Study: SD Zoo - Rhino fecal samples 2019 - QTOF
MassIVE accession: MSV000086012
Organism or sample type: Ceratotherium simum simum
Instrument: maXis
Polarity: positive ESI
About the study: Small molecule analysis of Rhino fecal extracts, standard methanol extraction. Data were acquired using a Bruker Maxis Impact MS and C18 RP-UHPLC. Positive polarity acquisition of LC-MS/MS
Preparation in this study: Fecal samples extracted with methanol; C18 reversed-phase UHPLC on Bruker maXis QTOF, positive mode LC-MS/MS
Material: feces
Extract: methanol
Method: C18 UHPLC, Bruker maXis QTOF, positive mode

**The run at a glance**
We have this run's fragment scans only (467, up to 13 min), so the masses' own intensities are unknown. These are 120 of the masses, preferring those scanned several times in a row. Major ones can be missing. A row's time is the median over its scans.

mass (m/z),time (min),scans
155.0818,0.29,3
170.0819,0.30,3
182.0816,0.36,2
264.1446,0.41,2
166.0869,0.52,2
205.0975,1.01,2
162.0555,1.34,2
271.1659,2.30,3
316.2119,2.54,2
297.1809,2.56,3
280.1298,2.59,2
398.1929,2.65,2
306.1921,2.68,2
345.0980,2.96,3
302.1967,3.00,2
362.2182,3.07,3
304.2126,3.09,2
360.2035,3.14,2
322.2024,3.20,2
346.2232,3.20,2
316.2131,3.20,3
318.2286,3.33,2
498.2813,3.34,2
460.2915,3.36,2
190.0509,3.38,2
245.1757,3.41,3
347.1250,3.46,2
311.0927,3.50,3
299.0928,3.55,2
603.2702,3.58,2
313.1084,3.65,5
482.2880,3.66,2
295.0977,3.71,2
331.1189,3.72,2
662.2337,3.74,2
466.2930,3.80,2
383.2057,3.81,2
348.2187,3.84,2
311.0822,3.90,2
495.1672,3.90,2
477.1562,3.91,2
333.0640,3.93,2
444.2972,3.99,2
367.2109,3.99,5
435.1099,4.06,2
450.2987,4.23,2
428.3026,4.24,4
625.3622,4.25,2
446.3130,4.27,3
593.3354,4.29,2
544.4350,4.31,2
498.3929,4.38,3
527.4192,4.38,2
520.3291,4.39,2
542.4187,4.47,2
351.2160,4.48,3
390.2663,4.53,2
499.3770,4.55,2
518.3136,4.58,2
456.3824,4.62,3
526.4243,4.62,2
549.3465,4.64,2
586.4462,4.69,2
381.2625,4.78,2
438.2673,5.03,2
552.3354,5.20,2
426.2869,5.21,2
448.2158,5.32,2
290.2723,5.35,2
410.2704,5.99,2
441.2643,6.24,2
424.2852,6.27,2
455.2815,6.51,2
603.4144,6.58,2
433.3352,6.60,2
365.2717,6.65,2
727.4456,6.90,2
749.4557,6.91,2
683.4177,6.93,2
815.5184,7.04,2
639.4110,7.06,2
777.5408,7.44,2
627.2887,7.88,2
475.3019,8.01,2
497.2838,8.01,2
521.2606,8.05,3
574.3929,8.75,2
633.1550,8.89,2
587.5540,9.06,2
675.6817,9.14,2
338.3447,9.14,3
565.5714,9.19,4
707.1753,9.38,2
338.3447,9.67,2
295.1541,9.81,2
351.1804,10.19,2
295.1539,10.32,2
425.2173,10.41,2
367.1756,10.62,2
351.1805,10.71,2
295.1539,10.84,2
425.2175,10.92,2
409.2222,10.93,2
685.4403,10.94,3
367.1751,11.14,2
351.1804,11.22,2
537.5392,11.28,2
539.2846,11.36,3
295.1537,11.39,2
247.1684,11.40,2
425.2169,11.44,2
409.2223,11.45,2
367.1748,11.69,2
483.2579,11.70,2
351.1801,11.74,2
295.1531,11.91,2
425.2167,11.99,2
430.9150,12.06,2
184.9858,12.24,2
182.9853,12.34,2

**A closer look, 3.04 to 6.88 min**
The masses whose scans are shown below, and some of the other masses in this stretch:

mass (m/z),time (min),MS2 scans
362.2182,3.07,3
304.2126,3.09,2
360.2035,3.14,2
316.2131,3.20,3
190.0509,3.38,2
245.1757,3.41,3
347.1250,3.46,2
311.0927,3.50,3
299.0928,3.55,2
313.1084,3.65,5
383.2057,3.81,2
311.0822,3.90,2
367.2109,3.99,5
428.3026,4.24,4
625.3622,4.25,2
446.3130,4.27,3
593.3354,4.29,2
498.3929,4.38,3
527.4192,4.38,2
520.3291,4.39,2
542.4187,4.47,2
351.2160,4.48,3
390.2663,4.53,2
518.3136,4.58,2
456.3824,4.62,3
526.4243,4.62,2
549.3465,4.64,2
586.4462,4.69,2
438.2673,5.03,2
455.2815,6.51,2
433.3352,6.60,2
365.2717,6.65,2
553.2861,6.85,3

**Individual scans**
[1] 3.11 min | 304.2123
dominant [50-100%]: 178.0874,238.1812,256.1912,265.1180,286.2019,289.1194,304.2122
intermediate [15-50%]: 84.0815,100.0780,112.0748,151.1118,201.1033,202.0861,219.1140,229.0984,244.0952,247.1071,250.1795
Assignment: Ion formula probably C15H30NO5+. Estimated probability 0.63.
Annotated peaks: 84.0815 = C5H10N+; 100.0780 = C5H10NO+; 112.0748 = C6H10NO+ (loss of C9H20O4); 151.1118 = C10H15O+; 238.1812 = C14H24NO2+; 256.1912 = C14H26NO3+ (loss of CH4O2); 286.2019 = C15H28NO4+ (loss of H2O); 304.2122 = precursor

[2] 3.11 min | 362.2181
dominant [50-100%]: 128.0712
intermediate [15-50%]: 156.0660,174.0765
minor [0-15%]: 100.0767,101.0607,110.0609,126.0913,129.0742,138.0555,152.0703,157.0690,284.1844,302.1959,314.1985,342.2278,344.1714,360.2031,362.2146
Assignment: Ion formula probably C17H32NO7+. Estimated probability 0.59.
Annotated peaks: 101.0607 = C5H9O2+; 128.0712 = C6H10NO2+; 138.0555 = C7H8NO2+; 156.0660 = C7H10NO3+; 174.0765 = C7H12NO4+ (loss of C10H20O3); 302.1959 = C15H28NO5+ (loss of C2H4O2)

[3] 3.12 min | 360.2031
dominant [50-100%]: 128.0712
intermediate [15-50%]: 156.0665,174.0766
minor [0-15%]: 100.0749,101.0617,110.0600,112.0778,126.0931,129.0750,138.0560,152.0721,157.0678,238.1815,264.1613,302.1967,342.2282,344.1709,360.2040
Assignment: Likely formula C17H29NO7 ([M+H]+, ion C17H30NO7+). Estimated probability 0.87. Class: Carboxylic acids and derivatives.
Annotated peaks: 101.0617 = C5H9O2+; 126.0931 = C7H12NO+; 128.0712 = C6H10NO2+; 138.0560 = C7H8NO2+; 156.0665 = C7H10NO3+; 174.0766 = C7H12NO4+ (loss of C10H18O3); 360.2040 = precursor

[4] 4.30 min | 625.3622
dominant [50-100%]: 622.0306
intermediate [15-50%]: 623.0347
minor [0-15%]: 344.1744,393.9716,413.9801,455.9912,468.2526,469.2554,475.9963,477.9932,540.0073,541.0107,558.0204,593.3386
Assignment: Ion formula C34H49N4O7+; adduct and structure open. A better scan would help confirm this. Some main peaks are unassigned, so the spectrum may be mixed.

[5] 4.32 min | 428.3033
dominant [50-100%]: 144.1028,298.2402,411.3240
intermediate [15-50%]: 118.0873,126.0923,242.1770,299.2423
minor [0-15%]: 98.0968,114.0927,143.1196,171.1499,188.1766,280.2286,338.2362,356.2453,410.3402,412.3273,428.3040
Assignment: Ion formula probably C23H42NO6+. Estimated probability 0.50.
Annotated peaks: 98.0968 = C6H12N+; 114.0927 = C6H12NO+; 118.0873 = C5H12NO2+; 126.0923 = C7H12NO+; 144.1028 = C7H14NO2+; 242.1770 = C13H24NO3+ (loss of C10H18O3); 280.2286 = C17H30NO2+ (loss of C6H12O4); 298.2402 = C17H32NO3+ (loss of C6H10O3); 338.2362 = C19H32NO4+ (loss of C4H10O2); 356.2453 = C19H34NO5+ (loss of C4H8O); 428.3040 = precursor

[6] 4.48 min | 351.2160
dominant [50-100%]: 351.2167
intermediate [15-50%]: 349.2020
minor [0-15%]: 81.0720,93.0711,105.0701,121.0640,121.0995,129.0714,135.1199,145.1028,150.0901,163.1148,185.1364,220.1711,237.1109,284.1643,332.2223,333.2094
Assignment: Ion formula probably C20H31O5+.

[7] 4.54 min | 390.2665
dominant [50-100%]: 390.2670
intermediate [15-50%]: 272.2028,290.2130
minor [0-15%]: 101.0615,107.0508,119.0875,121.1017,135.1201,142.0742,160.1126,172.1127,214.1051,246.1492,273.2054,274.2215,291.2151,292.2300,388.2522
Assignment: Likely formula C23H35NO4 ([M+H]+, ion C23H36NO4+). Estimated probability 0.77.
Annotated peaks: 101.0615 = C5H9O2+; 107.0508 = C7H7O+; 119.0875 = C9H11+; 121.1017 = C9H13+; 160.1126 = C11H14N+; 172.1127 = C12H14N+; 246.1492 = C15H20NO2+ (loss of C8H16O2); 272.2028 = C18H26NO+ (loss of C5H10O3); 274.2215 = C18H28NO+ (loss of C5H8O3); 290.2130 = C18H28NO2+ (loss of C5H8O2); 292.2300 = C18H30NO2+ (loss of C5H6O2); 390.2670 = precursor

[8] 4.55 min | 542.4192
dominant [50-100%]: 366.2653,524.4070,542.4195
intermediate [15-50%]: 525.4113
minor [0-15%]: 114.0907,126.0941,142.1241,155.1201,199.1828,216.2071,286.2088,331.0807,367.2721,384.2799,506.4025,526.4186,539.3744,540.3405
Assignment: Ion formula probably C34H56NO4+.

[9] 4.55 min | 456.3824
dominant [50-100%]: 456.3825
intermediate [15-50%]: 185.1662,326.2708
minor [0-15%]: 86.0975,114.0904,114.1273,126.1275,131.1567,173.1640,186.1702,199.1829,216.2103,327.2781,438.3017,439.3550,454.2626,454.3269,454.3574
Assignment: Likely formula C25H49N3O4 ([M+H]+, ion C25H50N3O4+). A better scan would help confirm this. Estimated probability 0.76.
Annotated peaks: 86.0975 = C5H12N+; 114.0904 = C6H12NO+; 114.1273 = C7H16N+; 126.1275 = C8H16N+; 131.1567 = C7H19N2+; 185.1662 = C10H21N2O+; 199.1829 = C11H23N2O+; 326.2708 = C19H36NO3+ (loss of C6H14N2O); 439.3550 = C25H47N2O4+ (loss of NH3); 456.3825 = precursor

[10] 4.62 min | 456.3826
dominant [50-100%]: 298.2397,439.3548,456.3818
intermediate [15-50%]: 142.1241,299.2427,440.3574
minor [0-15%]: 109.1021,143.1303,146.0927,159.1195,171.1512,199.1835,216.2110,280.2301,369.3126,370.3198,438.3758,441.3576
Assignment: Likely formula C25H49N3O4 ([M+H]+, ion C25H50N3O4+). Estimated probability 0.76. Class: Fatty Acyls. A better scan would help confirm this.
Annotated peaks: 142.1241 = C8H16NO+; 171.1512 = C9H19N2O+; 280.2301 = C17H30NO2+ (loss of C8H20N2O2); 298.2397 = C17H32NO3+ (loss of C8H18N2O); 369.3126 = C21H41N2O3+ (loss of C4H9NO); 438.3758 = C25H48N3O3+ (loss of H2O); 439.3548 = C25H47N2O4+ (loss of NH3); 456.3818 = precursor

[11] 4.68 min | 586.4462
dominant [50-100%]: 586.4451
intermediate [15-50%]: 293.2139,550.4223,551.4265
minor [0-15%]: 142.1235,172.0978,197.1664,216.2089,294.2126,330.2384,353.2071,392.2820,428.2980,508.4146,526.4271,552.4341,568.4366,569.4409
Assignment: Ion formula probably C31H60N3O7+. Estimated probability 0.51.
Annotated peaks: 142.1235 = C8H16NO+; 172.0978 = C8H14NO3+; 197.1664 = C11H21N2O+; 216.2089 = C11H26N3O+; 293.2139 = C18H29O3+; 330.2384 = C16H32N3O4+; 392.2820 = C18H38N3O6+ (loss of C13H22O); 508.4146 = C29H54N3O4+ (loss of C2H6O3); 526.4271 = C29H56N3O5+ (loss of C2H4O2); 550.4223 = C31H56N3O5+ (loss of 2 H2O); 568.4366 = C31H58N3O6+ (loss of H2O); 586.4451 = precursor

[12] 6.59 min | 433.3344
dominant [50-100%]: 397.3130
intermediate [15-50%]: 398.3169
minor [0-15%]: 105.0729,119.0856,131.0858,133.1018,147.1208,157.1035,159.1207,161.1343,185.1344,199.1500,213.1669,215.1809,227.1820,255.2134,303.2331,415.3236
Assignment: Ion formula C27H45O4+; adduct and structure open. Estimated probability 0.92. Class: Steroids and steroid derivatives. A better scan would help confirm this.
Annotated peaks: 119.0856 = C9H11+; 131.0858 = C10H11+; 133.1018 = C10H13+; 157.1035 = C12H13+; 161.1343 = C12H17+; 185.1344 = C14H17+; 199.1500 = C15H19+; 213.1669 = C16H21+; 215.1809 = C16H23+; 227.1820 = C17H23+; 255.2134 = C19H27+ (loss of C8H18O4); 303.2331 = C20H31O2+ (loss of C7H14O2); 397.3130 = C27H41O2+ (loss of 2 H2O); 415.3236 = C27H43O3+ (loss of H2O)
Candidates, with the chance of each: 3beta,4beta-dihydroxycholest-5-en-26-oate, CC(CCCC(C)C1CCC2C3CC=C4C(O)C(O)CCC4(C)C3CCC12C)C(=O)O as [M+H]+: 4%; trihydroxycholestanoic acid, CC(CCCC(C)C1CCC2C3C(O)CC4CC(O)CCC4(C)C3CC(O)C12C)C(=O)O as [M+H-H2O]+: 4%; CC(CCCC(C)C1CC(O)C2C3C(O)CC4CC(O)CCC4(C)C3CCC12C)C(=O)O as [M+H-H2O]+: 3%; CC(CCCC(C)C1C(O)CC2C3C(O)CC4CC(O)CCC4(C)C3CCC21C)C(=O)O as [M+H-H2O]+: 3%; not listed: 86%

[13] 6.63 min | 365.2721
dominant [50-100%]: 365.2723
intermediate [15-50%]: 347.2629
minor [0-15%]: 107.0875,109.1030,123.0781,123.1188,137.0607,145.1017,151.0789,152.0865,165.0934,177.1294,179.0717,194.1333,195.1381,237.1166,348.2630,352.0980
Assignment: Likely formula C22H36O4 ([M+H]+, ion C22H37O4+). A better scan would help confirm this. Estimated probability 0.86.
Annotated peaks: 107.0875 = C8H11+; 109.1030 = C8H13+; 123.1188 = C9H15+; 137.0607 = C8H9O2+; 145.1017 = C11H13+; 165.0934 = C10H13O2+; 177.1294 = C12H17O+ (loss of C10H20O3); 179.0717 = C10H11O3+ (loss of C12H26O); 195.1381 = C12H19O2+ (loss of C10H18O2); 237.1166 = C13H17O4+ (loss of C9H20); 347.2629 = C22H35O3+ (loss of H2O); 365.2723 = precursor

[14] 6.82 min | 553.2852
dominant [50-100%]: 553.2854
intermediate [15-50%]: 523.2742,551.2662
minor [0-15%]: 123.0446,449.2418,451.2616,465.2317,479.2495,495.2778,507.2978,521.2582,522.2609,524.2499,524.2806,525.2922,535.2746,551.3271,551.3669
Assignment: Ion formula probably C30H42NaO8+. A better scan would help confirm this.

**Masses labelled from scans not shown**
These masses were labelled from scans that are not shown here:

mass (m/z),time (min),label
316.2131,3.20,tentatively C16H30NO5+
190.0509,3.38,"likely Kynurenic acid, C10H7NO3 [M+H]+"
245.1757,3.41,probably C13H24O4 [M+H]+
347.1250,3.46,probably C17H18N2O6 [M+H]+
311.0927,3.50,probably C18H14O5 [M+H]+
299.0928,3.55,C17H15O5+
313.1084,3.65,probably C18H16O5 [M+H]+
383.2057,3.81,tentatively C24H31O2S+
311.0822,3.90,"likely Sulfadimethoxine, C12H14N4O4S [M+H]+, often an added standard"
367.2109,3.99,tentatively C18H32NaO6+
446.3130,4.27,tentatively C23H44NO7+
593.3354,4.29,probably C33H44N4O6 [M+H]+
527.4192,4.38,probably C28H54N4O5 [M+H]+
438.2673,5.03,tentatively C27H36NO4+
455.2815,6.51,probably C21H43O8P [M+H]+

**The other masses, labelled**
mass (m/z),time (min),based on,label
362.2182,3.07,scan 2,tentatively C17H32NO7+
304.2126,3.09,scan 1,tentatively C15H30NO5+
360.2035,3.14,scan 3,probably C17H29NO7 [M+H]+
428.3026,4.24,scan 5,tentatively C23H42NO6+
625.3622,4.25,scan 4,probably C34H49N4O7+ (the spectrum may be mixed)
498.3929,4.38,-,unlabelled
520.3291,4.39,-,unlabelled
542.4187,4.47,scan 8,tentatively C34H56NO4+
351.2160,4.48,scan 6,tentatively C20H31O5+
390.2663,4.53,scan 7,probably C23H35NO4 [M+H]+
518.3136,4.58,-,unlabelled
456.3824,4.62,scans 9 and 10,probably C25H49N3O4 [M+H]+
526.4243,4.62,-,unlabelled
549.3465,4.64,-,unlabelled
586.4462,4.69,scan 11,tentatively C31H60N3O7+
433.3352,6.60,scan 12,probably C27H45O4+
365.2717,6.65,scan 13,probably C22H36O4 [M+H]+
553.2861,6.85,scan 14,tentatively C30H42NaO8+